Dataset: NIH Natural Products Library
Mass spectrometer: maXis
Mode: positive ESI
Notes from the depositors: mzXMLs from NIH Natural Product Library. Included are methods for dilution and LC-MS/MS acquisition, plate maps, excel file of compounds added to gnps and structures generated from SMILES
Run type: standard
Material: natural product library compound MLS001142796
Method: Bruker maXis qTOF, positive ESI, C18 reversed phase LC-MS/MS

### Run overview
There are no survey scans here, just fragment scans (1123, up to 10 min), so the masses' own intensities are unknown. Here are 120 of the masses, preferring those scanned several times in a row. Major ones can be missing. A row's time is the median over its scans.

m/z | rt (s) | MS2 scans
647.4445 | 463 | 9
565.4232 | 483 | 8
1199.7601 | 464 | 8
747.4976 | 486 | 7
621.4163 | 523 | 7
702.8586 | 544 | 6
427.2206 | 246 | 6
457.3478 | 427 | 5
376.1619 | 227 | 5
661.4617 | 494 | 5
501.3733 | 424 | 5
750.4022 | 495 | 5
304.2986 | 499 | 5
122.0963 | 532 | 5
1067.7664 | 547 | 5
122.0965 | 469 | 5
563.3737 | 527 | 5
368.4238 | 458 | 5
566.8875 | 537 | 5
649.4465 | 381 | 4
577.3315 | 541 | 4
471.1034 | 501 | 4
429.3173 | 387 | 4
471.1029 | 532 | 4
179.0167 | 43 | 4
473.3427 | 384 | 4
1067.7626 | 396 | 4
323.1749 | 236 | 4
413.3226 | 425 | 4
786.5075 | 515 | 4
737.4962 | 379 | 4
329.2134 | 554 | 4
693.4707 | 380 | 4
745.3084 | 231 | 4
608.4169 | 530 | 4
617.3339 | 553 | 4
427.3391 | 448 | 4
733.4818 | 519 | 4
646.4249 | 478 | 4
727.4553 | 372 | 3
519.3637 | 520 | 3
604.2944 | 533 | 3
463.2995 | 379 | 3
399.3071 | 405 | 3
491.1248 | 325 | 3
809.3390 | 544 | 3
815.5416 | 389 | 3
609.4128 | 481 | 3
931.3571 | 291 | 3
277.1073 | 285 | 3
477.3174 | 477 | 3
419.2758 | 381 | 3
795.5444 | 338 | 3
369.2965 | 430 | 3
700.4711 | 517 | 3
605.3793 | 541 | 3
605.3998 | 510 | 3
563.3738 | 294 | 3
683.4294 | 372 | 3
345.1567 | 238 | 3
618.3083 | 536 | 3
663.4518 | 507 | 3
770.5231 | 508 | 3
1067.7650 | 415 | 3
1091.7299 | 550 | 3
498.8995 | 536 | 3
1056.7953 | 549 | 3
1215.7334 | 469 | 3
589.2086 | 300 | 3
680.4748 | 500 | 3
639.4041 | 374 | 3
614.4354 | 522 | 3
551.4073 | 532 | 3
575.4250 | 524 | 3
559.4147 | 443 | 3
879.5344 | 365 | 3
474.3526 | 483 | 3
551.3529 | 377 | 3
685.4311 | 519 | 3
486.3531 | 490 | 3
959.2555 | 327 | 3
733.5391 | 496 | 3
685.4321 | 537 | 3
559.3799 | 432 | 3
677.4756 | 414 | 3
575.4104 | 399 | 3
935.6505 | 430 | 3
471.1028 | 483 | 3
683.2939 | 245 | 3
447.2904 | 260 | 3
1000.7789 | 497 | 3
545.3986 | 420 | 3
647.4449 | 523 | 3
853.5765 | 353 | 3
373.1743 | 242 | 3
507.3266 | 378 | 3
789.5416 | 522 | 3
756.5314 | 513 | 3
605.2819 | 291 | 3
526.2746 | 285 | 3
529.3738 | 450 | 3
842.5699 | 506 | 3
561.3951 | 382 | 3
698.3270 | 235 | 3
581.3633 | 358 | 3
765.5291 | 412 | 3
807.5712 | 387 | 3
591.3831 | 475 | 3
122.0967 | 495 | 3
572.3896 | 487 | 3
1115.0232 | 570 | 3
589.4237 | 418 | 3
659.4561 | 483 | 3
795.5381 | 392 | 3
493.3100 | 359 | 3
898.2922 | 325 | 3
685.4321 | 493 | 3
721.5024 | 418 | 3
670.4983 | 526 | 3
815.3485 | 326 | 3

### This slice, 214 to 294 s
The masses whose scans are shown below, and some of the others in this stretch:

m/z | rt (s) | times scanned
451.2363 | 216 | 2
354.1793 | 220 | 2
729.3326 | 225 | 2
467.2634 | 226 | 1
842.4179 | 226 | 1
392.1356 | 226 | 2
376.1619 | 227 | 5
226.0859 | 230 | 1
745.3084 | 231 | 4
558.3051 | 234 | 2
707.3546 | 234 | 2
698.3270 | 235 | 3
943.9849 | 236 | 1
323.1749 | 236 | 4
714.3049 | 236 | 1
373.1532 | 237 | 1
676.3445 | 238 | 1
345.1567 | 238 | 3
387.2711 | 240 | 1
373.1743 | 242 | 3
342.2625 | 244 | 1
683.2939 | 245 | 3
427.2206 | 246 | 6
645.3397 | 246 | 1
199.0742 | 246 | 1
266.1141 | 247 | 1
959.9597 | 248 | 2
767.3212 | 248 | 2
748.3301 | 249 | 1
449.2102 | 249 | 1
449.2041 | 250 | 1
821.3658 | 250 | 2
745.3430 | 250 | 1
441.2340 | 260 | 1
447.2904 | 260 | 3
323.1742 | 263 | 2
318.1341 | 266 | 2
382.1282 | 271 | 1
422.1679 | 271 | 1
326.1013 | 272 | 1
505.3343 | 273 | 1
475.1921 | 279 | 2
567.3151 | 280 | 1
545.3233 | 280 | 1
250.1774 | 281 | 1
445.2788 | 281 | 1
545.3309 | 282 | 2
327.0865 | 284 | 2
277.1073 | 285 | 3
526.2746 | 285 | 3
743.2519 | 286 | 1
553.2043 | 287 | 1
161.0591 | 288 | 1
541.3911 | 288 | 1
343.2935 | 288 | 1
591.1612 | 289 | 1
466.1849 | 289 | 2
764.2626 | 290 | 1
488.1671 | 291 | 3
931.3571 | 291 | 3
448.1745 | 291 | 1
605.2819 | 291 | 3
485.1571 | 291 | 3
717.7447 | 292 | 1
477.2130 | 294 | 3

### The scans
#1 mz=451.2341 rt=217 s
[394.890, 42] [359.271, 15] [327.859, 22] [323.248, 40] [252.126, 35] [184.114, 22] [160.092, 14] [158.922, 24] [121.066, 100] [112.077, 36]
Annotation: Ion formula probably C25H31N4O4+. This ion alone may not settle the call. (p = 0.77).
Peak formulas, by exact mass:
- 112.077 C6H10NO+
- 121.066 C8H9O+
- 184.114 C13H14N+
- 323.248 C22H31N2+

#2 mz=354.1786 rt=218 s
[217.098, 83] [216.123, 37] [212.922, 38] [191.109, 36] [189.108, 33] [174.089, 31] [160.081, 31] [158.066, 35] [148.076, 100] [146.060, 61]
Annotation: Likely CCOc1ccc(NC(=O)N2CC3CC(C2)c2cccc(=O)n2C3)cc1 or a close isomer (C20H23N3O3, [M+H]+). (p = 0.81).
Ranked candidates for C20H23N3O3 [M+H]+:
- 0.38 CCOc1ccc(NC(=O)N2CC3CC(C2)c2cccc(=O)n2C3)cc1
- 0.13 CCOc1ccccc1NC(=O)N1CC2CC(C1)c1cccc(=O)n1C2
- 0.49 not listed
Peak formulas, by exact mass:
- 146.060 C9H8NO+
- 148.076 C9H10NO+
- 174.089 C6H12N3O3+
- 191.109 C12H15O2+
- 217.098 C12H13N2O2+

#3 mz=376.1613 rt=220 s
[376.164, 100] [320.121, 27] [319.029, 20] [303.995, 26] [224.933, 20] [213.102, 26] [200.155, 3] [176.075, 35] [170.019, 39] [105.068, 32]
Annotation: Ion formula C20H23N3NaO3+; adduct and structure open. This ion alone may not settle the call. Some main peaks are unassigned, so the spectrum may be mixed.

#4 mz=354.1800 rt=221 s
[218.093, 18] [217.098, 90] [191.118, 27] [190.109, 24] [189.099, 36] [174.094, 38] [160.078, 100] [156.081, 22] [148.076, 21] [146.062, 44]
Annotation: Tentatively CCOc1ccc(NC(=O)N2CC3CC(C2)c2cccc(=O)n2C3)cc1 or a related isomer (C20H23N3O3, [M+H]+). (p = 0.63).
Ranked candidates for C20H23N3O3 [M+H]+:
- 0.14 CCOc1ccc(NC(=O)N2CC3CC(C2)c2cccc(=O)n2C3)cc1
- 0.04 CCOc1ccccc1NC(=O)N1CC2CC(C1)c1cccc(=O)n1C2
- 0.82 not listed
Peak formulas, by exact mass:
- 146.062 C9H8NO+
- 148.076 C9H10NO+
- 156.081 C11H10N+
- 160.078 C10H10NO+
- 191.118 C11H15N2O+
- 217.098 C12H13N2O2+
- 218.093 C11H12N3O2+

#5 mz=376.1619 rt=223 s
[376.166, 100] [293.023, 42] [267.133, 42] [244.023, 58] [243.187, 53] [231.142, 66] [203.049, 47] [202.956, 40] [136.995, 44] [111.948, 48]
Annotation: Ion formula C20H23N3NaO3+; adduct and structure open. This ion alone may not settle the call.

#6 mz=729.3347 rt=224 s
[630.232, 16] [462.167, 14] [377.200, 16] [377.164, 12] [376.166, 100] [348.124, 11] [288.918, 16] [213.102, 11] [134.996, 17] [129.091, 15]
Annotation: Tentatively CCOc1ccc(NC(=O)N2CC3CC(C2)c2cccc(=O)n2C3)cc1 or a related isomer (C20H23N3O3, [2M+Na]+). This ion alone may not settle the call. (p = 0.58).
Peak formulas, by exact mass:
- 129.091 C7H13O2+
- 630.232 C34H33N5NaO6+ (loss of C6H13N)

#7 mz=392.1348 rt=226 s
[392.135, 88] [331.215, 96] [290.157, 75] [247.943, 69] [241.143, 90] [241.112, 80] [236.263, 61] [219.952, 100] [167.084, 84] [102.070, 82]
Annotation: Elutes with scan 6, and together they fit one molecule, C20H23N3O3, as [2M+Na]+ there and [M+K]+ here. That would make the ion C20H23KN3O3+.

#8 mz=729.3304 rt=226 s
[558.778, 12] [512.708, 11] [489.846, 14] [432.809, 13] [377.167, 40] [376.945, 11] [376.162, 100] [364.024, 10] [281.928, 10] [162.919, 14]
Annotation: Likely formula C20H23N3O3 ([2M+Na]+, ion C40H46N6NaO6+). This ion alone may not settle the call. (p = 0.78)

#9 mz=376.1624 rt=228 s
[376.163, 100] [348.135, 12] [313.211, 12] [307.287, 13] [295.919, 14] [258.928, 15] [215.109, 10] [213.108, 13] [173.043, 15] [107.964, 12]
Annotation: Elutes with scan 6, and together they fit one molecule, C20H23N3O3, as [2M+Na]+ there and [M+Na]+ here. The ion is then C20H23N3NaO3+.

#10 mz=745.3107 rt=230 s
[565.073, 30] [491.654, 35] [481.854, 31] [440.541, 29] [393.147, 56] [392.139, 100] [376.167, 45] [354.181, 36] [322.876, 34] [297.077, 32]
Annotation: Tentative formulas, best first: C49H45O7+, score 0.14.

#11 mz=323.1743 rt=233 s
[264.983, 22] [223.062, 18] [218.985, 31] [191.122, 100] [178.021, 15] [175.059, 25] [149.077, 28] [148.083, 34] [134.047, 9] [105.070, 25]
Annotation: Ion formula probably C20H23N2O2+. Some main peaks are unassigned, so the spectrum may be mixed.

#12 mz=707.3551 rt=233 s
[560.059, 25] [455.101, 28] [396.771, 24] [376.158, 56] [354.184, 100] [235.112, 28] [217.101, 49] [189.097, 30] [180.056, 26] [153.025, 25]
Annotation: Ion formula probably C40H47N6O6+. This ion alone may not settle the call. (p = 0.57).
Peak formulas, by exact mass:
- 180.056 C11H6N3+
- 189.097 C6H13N4O3+
- 217.101 C17H13+
- 235.112 C17H15O+
- 455.101 C24H15N4O6+

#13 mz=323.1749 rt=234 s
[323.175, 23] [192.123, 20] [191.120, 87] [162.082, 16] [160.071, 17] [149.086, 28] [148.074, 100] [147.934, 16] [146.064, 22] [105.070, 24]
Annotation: Ion formula C20H23N2O2+; adduct and structure open. Some main peaks are unassigned, so the spectrum may be mixed.

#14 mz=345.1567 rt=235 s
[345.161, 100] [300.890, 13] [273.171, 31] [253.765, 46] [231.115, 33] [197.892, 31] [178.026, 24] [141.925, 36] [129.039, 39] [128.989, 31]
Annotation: Ion formula C20H22N2NaO2+; adduct and structure open. This ion alone may not settle the call. Some main peaks are unassigned, so the spectrum may be mixed.

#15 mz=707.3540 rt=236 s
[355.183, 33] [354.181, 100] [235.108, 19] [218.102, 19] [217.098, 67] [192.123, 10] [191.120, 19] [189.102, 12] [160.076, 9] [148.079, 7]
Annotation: Tentatively CCOc1ccc(NC(=O)N2CC3CC(C2)c2cccc(=O)n2C3)cc1 or a related isomer (C20H23N3O3, [2M+H]+). This ion alone may not settle the call. (p = 0.58).
Peak formulas, by exact mass:
- 160.076 C10H10NO+
- 189.102 C11H13N2O+
- 191.120 C11H15N2O+
- 217.098 C12H13N2O2+
- 235.108 C12H15N2O3+

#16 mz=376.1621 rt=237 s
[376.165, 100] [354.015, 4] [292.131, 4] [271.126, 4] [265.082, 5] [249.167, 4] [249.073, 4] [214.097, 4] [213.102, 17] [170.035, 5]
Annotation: This mass peaks at the same time as that of scan 6, and the two masses fit one molecule, C20H23N3O3, as [2M+Na]+ there and [M+Na]+ here. Tentatively CCOc1ccc(NC(=O)N2CC3CC(C2)c2cccc(=O)n2C3)cc1 or a related isomer (C20H23N3O3, [M+Na]+). This ion alone may not settle the call. (p = 0.65).
Peak formulas, by exact mass:
- 249.167 C19H21+
- 265.082 C15H14NaO3+
- 271.126 C19H15N2+
- 376.165 precursor

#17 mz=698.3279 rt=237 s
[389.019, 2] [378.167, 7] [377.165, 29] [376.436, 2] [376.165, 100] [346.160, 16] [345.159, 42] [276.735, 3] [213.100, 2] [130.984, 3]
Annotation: Tentative formulas, best first: C34H53NO12P+, score 0.17.

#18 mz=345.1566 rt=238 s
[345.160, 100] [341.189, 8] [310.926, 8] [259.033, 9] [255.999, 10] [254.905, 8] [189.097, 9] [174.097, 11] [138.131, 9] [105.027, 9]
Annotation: Ion formula C20H22N2NaO2+; adduct and structure open. This ion alone may not settle the call.

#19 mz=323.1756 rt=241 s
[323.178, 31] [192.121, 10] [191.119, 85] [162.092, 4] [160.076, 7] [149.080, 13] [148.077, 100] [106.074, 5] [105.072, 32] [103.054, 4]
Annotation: Level 2: C20H22N2O2 | [M+H]+ | O=C(CCc1ccccc1)N1CC2CC(C1)c1cccc(=O)n1C2.
Peak formulas, by exact mass:
- 103.054 C8H7+
- 105.072 C8H9+
- 148.077 C9H10NO+
- 160.076 C10H10NO+
- 162.092 C10H12NO+
- 191.119 C11H15N2O+
- 323.178 precursor

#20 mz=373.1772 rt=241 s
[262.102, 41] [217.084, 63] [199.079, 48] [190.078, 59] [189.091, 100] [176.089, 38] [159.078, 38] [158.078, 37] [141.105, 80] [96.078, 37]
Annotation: Likely formula C20H24N2O5 ([M+H]+, ion C20H25N2O5+).

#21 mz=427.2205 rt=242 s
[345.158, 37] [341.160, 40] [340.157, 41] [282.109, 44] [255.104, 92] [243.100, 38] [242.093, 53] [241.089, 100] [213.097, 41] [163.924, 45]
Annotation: Tentatively Cc1coc2c(C)c3oc(=O)c(CCC(=O)NCCCN4CCOCC4)c(C)c3cc12 or a related isomer (C24H30N2O5, [M+H]+). (p = 0.58).
Ranked candidates for C24H30N2O5 [M+H]+:
- 0.43 Cc1coc2c(C)c3oc(=O)c(CCC(=O)NCCCN4CCOCC4)c(C)c3cc12
- 0.25 Cc1oc2cc3oc(=O)c(CCC(=O)NCCCN4CCOCC4)c(C)c3cc2c1C
- 0.32 not listed
Peak formulas, by exact mass:
- 241.089 C15H13O3+
- 255.104 C16H15O3+
- 340.157 C20H22NO4+ (loss of C4H9NO)

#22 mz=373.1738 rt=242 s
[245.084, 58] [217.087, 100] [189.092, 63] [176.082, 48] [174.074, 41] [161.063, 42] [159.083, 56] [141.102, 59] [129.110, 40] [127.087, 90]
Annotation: Likely Cc1cc(OCC(=O)N2CCC(C(N)=O)CC2)c2c(C)c(C)c(=O)oc2c1 or a close isomer (C20H24N2O5, [M+H]+). (p = 0.75).
Ranked candidates for C20H24N2O5 [M+H]+:
- 0.21 Cc1cc(OCC(=O)N2CCC(C(N)=O)CC2)c2c(C)c(C)c(=O)oc2c1
- 0.12 CCc1cc(=O)oc2cc(C)cc(OCC(=O)N3CCC(C(N)=O)CC3)c12
- 0.07 CCc1cc(=O)oc2c(C)c(OCC(=O)N3CCC(C(N)=O)CC3)ccc12
- 0.04 Cc1c(C)c2ccc(OCC(=O)N3CCC(C(N)=O)CC3)c(C)c2oc1=O
- 0.56 not listed
Peak formulas, by exact mass:
- 127.087 C6H11N2O+
- 141.102 C7H13N2O+
- 189.092 C12H13O2+
- 217.087 C13H13O3+
- 245.084 C14H13O4+

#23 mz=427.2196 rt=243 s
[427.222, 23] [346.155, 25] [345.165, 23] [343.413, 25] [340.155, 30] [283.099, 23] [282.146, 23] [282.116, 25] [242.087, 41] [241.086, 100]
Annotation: Tentatively Cc1coc2c(C)c3oc(=O)c(CCC(=O)NCCCN4CCOCC4)c(C)c3cc12 or a related isomer (C24H30N2O5, [M+H]+). (p = 0.63).
Ranked candidates for C24H30N2O5 [M+H]+:
- 0.39 Cc1coc2c(C)c3oc(=O)c(CCC(=O)NCCCN4CCOCC4)c(C)c3cc12
- 0.11 Cc1oc2cc3oc(=O)c(CCC(=O)NCCCN4CCOCC4)c(C)c3cc2c1C
- 0.50 not listed
Peak formulas, by exact mass:
- 241.086 C15H13O3+
- 282.116 C17H16NO3+
- 283.099 C17H15O4+
- 340.155 C20H22NO4+ (loss of C4H9NO)
- 427.222 precursor

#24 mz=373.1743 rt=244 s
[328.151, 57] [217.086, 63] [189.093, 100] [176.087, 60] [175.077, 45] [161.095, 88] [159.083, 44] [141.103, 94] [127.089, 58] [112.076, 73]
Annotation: Likely formula C20H24N2O5 ([M+H]+, ion C20H25N2O5+). (p = 0.98).
Ranked candidates for C20H24N2O5 [M+H]+:
- 0.09 CCc1cc(=O)oc2cc(C)cc(OCC(=O)N3CCC(C(N)=O)CC3)c12
- 0.05 Cc1cc(OCC(=O)N2CCC(C(N)=O)CC2)c2c(C)c(C)c(=O)oc2c1
- 0.86 not listed
Peak formulas, by exact mass:
- 112.076 C6H10NO+
- 141.103 C7H13N2O+
- 159.083 C11H11O+
- 161.095 C11H13O+
- 175.077 C11H11O2+
- 189.093 C12H13O2+
- 217.086 C13H13O3+

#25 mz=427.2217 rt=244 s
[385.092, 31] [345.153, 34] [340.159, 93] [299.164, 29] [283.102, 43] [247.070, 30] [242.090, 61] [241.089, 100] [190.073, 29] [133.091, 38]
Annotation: Tentatively Cc1oc2cc3oc(=O)c(CCC(=O)NCCCN4CCOCC4)c(C)c3cc2c1C or a related isomer (C24H30N2O5, [M+H]+). (p = 0.68).
Peak formulas, by exact mass:
- 190.073 C7H12NO5+
- 241.089 C15H13O3+
- 247.070 C12H11N2O4+
- 345.153 C23H21O3+

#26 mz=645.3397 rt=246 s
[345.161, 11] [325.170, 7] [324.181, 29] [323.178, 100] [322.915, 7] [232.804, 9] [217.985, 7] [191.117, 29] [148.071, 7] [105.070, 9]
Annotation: [2M+H]+ of C20H22N2O2; best candidate, uncertain: O=C(CCc1ccccc1)N1CC2CC(C1)c1cccc(=O)n1C2. This ion alone may not settle the call. (p = 0.57).
Peak formulas, by exact mass:
- 105.070 C8H9+
- 148.071 C4H10N3O3+
- 191.117 C11H15N2O+

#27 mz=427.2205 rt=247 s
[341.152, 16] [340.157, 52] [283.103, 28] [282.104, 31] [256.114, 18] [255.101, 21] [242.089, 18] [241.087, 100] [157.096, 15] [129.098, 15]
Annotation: Tentatively Cc1oc2cc3oc(=O)c(CCC(=O)NCCCN4CCOCC4)c(C)c3cc2c1C or a related isomer (C24H30N2O5, [M+H]+). (p = 0.58).
Ranked candidates for C24H30N2O5 [M+H]+:
- 0.21 Cc1oc2cc3oc(=O)c(CCC(=O)NCCCN4CCOCC4)c(C)c3cc2c1C
- 0.12 Cc1coc2c(C)c3oc(=O)c(CCC(=O)NCCCN4CCOCC4)c(C)c3cc12
- 0.67 not listed
Peak formulas, by exact mass:
- 157.096 C7H13N2O2+
- 241.087 C15H13O3+
- 340.157 C20H22NO4+ (loss of C4H9NO)

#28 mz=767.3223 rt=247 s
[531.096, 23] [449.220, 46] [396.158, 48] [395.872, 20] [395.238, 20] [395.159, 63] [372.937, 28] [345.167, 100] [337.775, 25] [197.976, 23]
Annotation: Likely formula C20H24N2O5 ([2M+Na]+, ion C40H48N4NaO10+). This ion alone may not settle the call. (p = 0.91)

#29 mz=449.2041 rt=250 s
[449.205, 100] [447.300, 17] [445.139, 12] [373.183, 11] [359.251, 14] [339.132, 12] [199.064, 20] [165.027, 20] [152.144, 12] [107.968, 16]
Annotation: Elutes with scan 21, and together they fit one molecule, C24H30N2O5, as [M+H]+ there and [M+Na]+ here. Without that clue: Tentatively Cc1oc2cc3oc(=O)c(CCC(=O)NCCCN4CCOCC4)c(C)c3cc2c1C or a related isomer (C24H30N2O5, [M+Na]+). This ion alone may not settle the call. (p = 0.53).
Peak formulas, by exact mass:
- 152.144 C10H18N+
- 165.027 C5H6N2NaO3+
- 373.183 C23H26NaO3+ (loss of CH4N2O2)
- 449.205 precursor

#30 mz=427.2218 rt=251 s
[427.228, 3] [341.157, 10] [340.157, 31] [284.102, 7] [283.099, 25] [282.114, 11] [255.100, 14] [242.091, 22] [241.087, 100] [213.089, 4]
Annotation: Likely formula C24H30N2O5 ([M+H]+, ion C24H31N2O5+). (p = 0.99). Likely class: Coumarins and derivatives.
Ranked candidates for C24H30N2O5 [M+H]+:
- 0.12 Cc1oc2cc3oc(=O)c(CCC(=O)NCCCN4CCOCC4)c(C)c3cc2c1C
- 0.08 Cc1coc2c(C)c3oc(=O)c(CCC(=O)NCCCN4CCOCC4)c(C)c3cc12
- 0.80 not listed
Peak formulas, by exact mass:
- 241.087 C15H13O3+
- 282.114 C17H16NO3+
- 283.099 C17H15O4+
- 340.157 C20H22NO4+ (loss of C4H9NO)
- 427.228 precursor

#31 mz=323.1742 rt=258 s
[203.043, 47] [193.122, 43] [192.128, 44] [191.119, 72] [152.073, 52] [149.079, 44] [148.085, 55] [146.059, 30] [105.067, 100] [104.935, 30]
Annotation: Likely O=C(CCc1ccccc1)N1CC2CC(C1)c1cccc(=O)n1C2 or a close isomer (C20H22N2O2, [M+H]+). (p = 0.72).
Ranked candidates for C20H22N2O2 [M+H]+:
- 0.20 O=C(CCc1ccccc1)N1CC2CC(C1)c1cccc(=O)n1C2
- 0.06 Cc1cccc(CC(=O)N2CC3CC(C2)c2cccc(=O)n2C3)c1
- 0.74 not listed
Peak formulas, by exact mass:
- 105.067 C3H9N2O2+
- 146.059 C9H8NO+
- 191.119 C11H15N2O+
- 193.122 C12H17O2+

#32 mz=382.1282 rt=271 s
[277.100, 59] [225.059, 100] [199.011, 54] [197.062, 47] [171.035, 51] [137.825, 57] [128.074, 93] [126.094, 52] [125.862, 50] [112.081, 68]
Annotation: Ion formula probably C21H20NO6+. Some main peaks are unassigned, so the spectrum may be mixed.

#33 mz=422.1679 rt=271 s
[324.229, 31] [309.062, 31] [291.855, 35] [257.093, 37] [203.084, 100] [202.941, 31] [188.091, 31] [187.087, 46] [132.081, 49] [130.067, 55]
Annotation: Likely O=C(CCN1C(=O)C2Cc3ccccc3CN2C1=O)NC(Cc1ccccc1)C(=O)O (C23H23N3O5, [M+H]+). (p = 0.90).
Ranked candidates for C23H23N3O5 [M+H]+:
- 0.90 O=C(CCN1C(=O)C2Cc3ccccc3CN2C1=O)NC(Cc1ccccc1)C(=O)O
- 0.10 not listed
Peak formulas, by exact mass:
- 130.067 C9H8N+
- 132.081 C9H10N+
- 187.087 C11H11N2O+
- 188.091 C8H14NO4+
- 203.084 C11H11N2O2+
- 257.093 C14H13N2O3+

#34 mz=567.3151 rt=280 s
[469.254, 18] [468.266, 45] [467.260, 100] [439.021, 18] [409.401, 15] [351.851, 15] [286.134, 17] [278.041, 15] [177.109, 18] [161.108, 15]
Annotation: Tentatively COc1ccccc1CNC(=O)C(NC(=O)C1CCN(C(=O)C2CCCN2C(=O)OC(C)(C)C)CC1)C(C)C or a related isomer (C29H44N4O6, [M+Na]+). (p = 0.58).
Ranked candidates for C29H44N4O6 [M+Na]+:
- 0.33 COc1ccccc1CNC(=O)C(NC(=O)C1CCN(C(=O)C2CCCN2C(=O)OC(C)(C)C)CC1)C(C)C
- 0.18 COc1ccc(CNC(=O)C(NC(=O)C2CCN(C(=O)C3CCCN3C(=O)OC(C)(C)C)CC2)C(C)C)cc1
- 0.05 CCOc1ccc(NC(=O)C(NC(=O)C2CCN(C(=O)C3CCCN3C(=O)OC(C)(C)C)CC2)C(C)C)cc1
- 0.44 not listed
Peak formulas, by exact mass:
- 161.108 C10H13N2+

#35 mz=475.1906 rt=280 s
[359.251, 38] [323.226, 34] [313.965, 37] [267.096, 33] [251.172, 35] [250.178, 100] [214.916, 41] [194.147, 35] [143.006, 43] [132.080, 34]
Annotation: Ion formula probably C24H28N4NaO5+. This ion alone may not settle the call.

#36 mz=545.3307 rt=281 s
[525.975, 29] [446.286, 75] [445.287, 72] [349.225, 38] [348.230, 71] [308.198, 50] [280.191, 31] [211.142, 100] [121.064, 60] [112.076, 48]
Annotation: Elutes with scan 34, and together they fit one molecule, C29H44N4O6, as [M+Na]+ there and [M+H]+ here. Likely COc1ccccc1CNC(=O)C(NC(=O)C1CCN(C(=O)C2CCCN2C(=O)OC(C)(C)C)CC1)C(C)C or a close isomer (C29H44N4O6, [M+H]+). (p = 0.82).
Ranked candidates for C29H44N4O6 [M+H]+:
- 0.45 COc1ccccc1CNC(=O)C(NC(=O)C1CCN(C(=O)C2CCCN2C(=O)OC(C)(C)C)CC1)C(C)C
- 0.41 COc1ccc(CNC(=O)C(NC(=O)C2CCN(C(=O)C3CCCN3C(=O)OC(C)(C)C)CC2)C(C)C)cc1
- 0.14 not listed
Peak formulas, by exact mass:
- 112.076 C6H10NO+
- 121.064 C8H9O+
- 308.198 C16H26N3O3+
- 445.287 C24H37N4O4+
- 446.286 C28H36N3O2+

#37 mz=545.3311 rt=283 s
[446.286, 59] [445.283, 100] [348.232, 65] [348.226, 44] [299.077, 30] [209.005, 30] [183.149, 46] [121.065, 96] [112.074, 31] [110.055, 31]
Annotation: Comes out with scan 34, and the two masses fit one molecule, C29H44N4O6, as [M+Na]+ there and [M+H]+ here. Without that clue: Likely COc1ccc(CNC(=O)C(NC(=O)C2CCN(C(=O)C3CCCN3C(=O)OC(C)(C)C)CC2)C(C)C)cc1 or a close isomer (C29H44N4O6, [M+H]+). (p = 0.75).
Ranked candidates for C29H44N4O6 [M+H]+:
- 0.43 COc1ccc(CNC(=O)C(NC(=O)C2CCN(C(=O)C3CCCN3C(=O)OC(C)(C)C)CC2)C(C)C)cc1
- 0.21 COc1ccccc1CNC(=O)C(NC(=O)C1CCN(C(=O)C2CCCN2C(=O)OC(C)(C)C)CC1)C(C)C
- 0.36 not listed
Peak formulas, by exact mass:
- 121.065 C8H9O+
- 183.149 C10H19N2O+
- 299.077 C14H11N4O4+
- 445.283 C24H37N4O4+

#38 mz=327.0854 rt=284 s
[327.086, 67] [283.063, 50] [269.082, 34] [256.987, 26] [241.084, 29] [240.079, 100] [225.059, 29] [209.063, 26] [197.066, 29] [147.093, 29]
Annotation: Not annotated.

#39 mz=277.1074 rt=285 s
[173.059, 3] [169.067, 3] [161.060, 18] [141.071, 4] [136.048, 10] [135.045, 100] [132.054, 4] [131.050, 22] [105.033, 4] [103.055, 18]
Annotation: Neutral formula C15H16O5 ([M+H]+); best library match 7,8-dihydromethysticin, SMILES COC1=CC(=O)OC(CCc2ccc3c(c2)OCO3)C1.
Peak formulas, by exact mass:
- 103.055 C8H7+
- 105.033 C7H5O+
- 131.050 C9H7O+
- 135.045 C8H7O2+ methylenedioxybenzyl or methoxybenzoyl
- 141.071 C11H9+
- 161.060 C10H9O2+
- 169.067 C12H9O+
- 173.059 C11H9O2+

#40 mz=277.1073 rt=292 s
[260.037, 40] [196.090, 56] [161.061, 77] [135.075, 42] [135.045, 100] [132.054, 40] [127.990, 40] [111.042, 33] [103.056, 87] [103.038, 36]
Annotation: [M+H]+ of C15H16O5; best candidate, uncertain: 7,8-dihydromethysticin, COC1=CC(=O)OC(CCc2ccc3c(c2)OCO3)C1. (p = 0.56).
Ranked candidates for C15H16O5 [M+H]+:
- 0.56 7,8-dihydromethysticin, COC1=CC(=O)OC(CCc2ccc3c(c2)OCO3)C1
- 0.06 7-(1,3-benzodioxol-5-yl)-3-methoxyhepta-2,4-dienoic acid, COC(C=CCCc1ccc2c(c1)OCO2)=CC(=O)O
- 0.38 not listed
Peak formulas, by exact mass:
- 103.038 C4H7O3+
- 103.056 C8H7+
- 135.045 C8H7O2+
- 161.061 C10H9O2+

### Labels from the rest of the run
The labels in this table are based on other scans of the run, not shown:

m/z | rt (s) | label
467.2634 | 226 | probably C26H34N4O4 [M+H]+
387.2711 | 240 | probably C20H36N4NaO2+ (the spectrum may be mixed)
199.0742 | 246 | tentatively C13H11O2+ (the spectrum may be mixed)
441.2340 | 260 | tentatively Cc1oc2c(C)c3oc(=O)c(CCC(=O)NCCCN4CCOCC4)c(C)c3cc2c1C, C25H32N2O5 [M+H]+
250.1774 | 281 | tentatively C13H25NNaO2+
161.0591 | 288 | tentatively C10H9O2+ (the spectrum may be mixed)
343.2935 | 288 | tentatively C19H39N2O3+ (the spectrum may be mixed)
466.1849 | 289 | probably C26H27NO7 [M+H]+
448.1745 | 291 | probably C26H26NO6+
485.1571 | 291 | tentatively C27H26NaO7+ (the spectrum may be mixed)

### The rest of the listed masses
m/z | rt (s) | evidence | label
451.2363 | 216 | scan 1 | tentatively C25H31N4O4+
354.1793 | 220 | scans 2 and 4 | likely CCOc1ccc(NC(=O)N2CC3CC(C2)c2cccc(=O)n2C3)cc1 or an isomer, C20H23N3O3 [M+H]+
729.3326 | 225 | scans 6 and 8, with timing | probably [2M+Na]+ of the molecule that gives 376.1619 (tentatively CCOc1ccc(NC(=O)N2CC3CC(C2)c2cccc(=O)n2C3)cc1 or an isomer)
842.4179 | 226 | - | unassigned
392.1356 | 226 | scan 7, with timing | probably [M+K]+ of the molecule that gives 376.1619 (tentatively CCOc1ccc(NC(=O)N2CC3CC(C2)c2cccc(=O)n2C3)cc1 or an isomer)
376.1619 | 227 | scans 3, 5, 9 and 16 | tentatively CCOc1ccc(NC(=O)N2CC3CC(C2)c2cccc(=O)n2C3)cc1 or an isomer, C20H23N3O3 [M+Na]+
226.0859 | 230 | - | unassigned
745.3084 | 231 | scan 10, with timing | probably [2M+K]+ of the molecule that gives 376.1619 (tentatively CCOc1ccc(NC(=O)N2CC3CC(C2)c2cccc(=O)n2C3)cc1 or an isomer)
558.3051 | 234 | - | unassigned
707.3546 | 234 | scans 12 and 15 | tentatively CCOc1ccc(NC(=O)N2CC3CC(C2)c2cccc(=O)n2C3)cc1 or an isomer, C20H23N3O3 [2M+H]+
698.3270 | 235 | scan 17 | unassigned
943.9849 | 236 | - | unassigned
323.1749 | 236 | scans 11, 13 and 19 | putatively O=C(CCc1ccccc1)N1CC2CC(C1)c1cccc(=O)n1C2, C20H22N2O2 [M+H]+
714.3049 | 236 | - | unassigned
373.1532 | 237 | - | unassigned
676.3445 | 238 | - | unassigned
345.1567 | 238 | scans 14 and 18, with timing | probably [M+Na]+ of the molecule that gives 323.1749 (putatively O=C(CCc1ccccc1)N1CC2CC(C1)c1cccc(=O)n1C2)
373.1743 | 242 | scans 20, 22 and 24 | likely Cc1cc(OCC(=O)N2CCC(C(N)=O)CC2)c2c(C)c(C)c(=O)oc2c1 or an isomer, C20H24N2O5 [M+H]+
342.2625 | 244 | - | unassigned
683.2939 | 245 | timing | probably [2M+K]+ of the molecule that gives 645.3397 (tentatively O=C(CCc1ccccc1)N1CC2CC(C1)c1cccc(=O)n1C2)
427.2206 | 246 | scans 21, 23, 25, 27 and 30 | tentatively Cc1coc2c(C)c3oc(=O)c(CCC(=O)NCCCN4CCOCC4)c(C)c3cc12 or an isomer, C24H30N2O5 [M+H]+
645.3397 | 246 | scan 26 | tentatively O=C(CCc1ccccc1)N1CC2CC(C1)c1cccc(=O)n1C2, C20H22N2O2 [2M+H]+
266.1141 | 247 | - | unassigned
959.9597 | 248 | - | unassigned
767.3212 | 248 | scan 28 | probably C20H24N2O5 [2M+Na]+
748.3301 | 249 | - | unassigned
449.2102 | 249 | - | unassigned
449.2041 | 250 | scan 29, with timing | tentatively Cc1oc2cc3oc(=O)c(CCC(=O)NCCCN4CCOCC4)c(C)c3cc2c1C or an isomer, C24H30N2O5 [M+Na]+, though it may just be [M+Na]+ of the molecule that gives 427.2206 (C24H30N2O5)
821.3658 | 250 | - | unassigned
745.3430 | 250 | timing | probably [2M+H]+ of the molecule that gives 767.3212 (C20H24N2O5)
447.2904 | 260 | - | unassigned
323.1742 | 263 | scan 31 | likely O=C(CCc1ccccc1)N1CC2CC(C1)c1cccc(=O)n1C2 or an isomer, C20H22N2O2 [M+H]+
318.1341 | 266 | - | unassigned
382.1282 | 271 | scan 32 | tentatively C21H20NO6+ (the spectrum may be mixed)
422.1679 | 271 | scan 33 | likely O=C(CCN1C(=O)C2Cc3ccccc3CN2C1=O)NC(Cc1ccccc1)C(=O)O, C23H23N3O5 [M+H]+
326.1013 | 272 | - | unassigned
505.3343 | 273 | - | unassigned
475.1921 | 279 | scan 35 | tentatively C24H28N4NaO5+
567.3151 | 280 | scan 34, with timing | probably [M+Na]+ of the molecule that gives 545.3309 (C29H44N4O6)
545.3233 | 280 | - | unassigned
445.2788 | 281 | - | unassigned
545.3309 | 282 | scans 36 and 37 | likely COc1ccccc1CNC(=O)C(NC(=O)C1CCN(C(=O)C2CCCN2C(=O)OC(C)(C)C)CC1)C(C)C or an isomer, C29H44N4O6 [M+H]+
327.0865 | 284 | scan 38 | unassigned
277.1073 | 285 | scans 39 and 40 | putatively 7,8-dihydromethysticin, C15H16O5 [M+H]+
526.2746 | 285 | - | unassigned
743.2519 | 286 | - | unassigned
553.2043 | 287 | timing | probably [2M+H]+ of the molecule that gives 277.1073 (putatively 7,8-dihydromethysticin)
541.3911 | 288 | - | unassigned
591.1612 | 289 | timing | probably [2M+K]+ of the molecule that gives 277.1073 (putatively 7,8-dihydromethysticin)
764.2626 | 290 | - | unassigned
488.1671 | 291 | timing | probably [M+Na]+ of the molecule that gives 466.1849 (C26H27NO7)
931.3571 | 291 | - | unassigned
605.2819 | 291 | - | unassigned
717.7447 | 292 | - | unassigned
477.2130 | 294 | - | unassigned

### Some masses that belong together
- At 227 s, 4 masses probably come from one molecule, tentatively CCOc1ccc(NC(=O)N2CC3CC(C2)c2cccc(=O)n2C3)cc1 or an isomer (C20H23N3O3): 376.1619 [M+Na]+, 392.1356 [M+K]+, 729.3326 [2M+Na]+ and 745.3084 [2M+K]+.
- At 236 s, 2 masses probably come from one molecule, putatively O=C(CCc1ccccc1)N1CC2CC(C1)c1cccc(=O)n1C2 (C20H22N2O2): 323.1749 [M+H]+ and 345.1567 [M+Na]+.
- At 246 s, 2 masses probably come from one molecule, tentatively O=C(CCc1ccccc1)N1CC2CC(C1)c1cccc(=O)n1C2 (C20H22N2O2): 645.3397 [2M+H]+ and 683.2939 [2M+K]+.
- At 248 s, 2 masses probably come from one molecule, C20H24N2O5: 767.3212 [2M+Na]+ and 745.3430 [2M+H]+.
- At 282 s, 2 masses probably come from one molecule, likely COc1ccccc1CNC(=O)C(NC(=O)C1CCN(C(=O)C2CCCN2C(=O)OC(C)(C)C)CC1)C(C)C or an isomer (C29H44N4O6): 545.3309 [M+H]+ and 567.3151 [M+Na]+.
- At 285 s, 3 masses probably come from one molecule, putatively 7,8-dihydromethysticin (C15H16O5): 277.1073 [M+H]+, 553.2043 [2M+H]+ and 591.1612 [2M+K]+.
- At 289 s, 2 masses probably come from one molecule, C26H27NO7: 466.1849 [M+H]+ and 488.1671 [M+Na]+.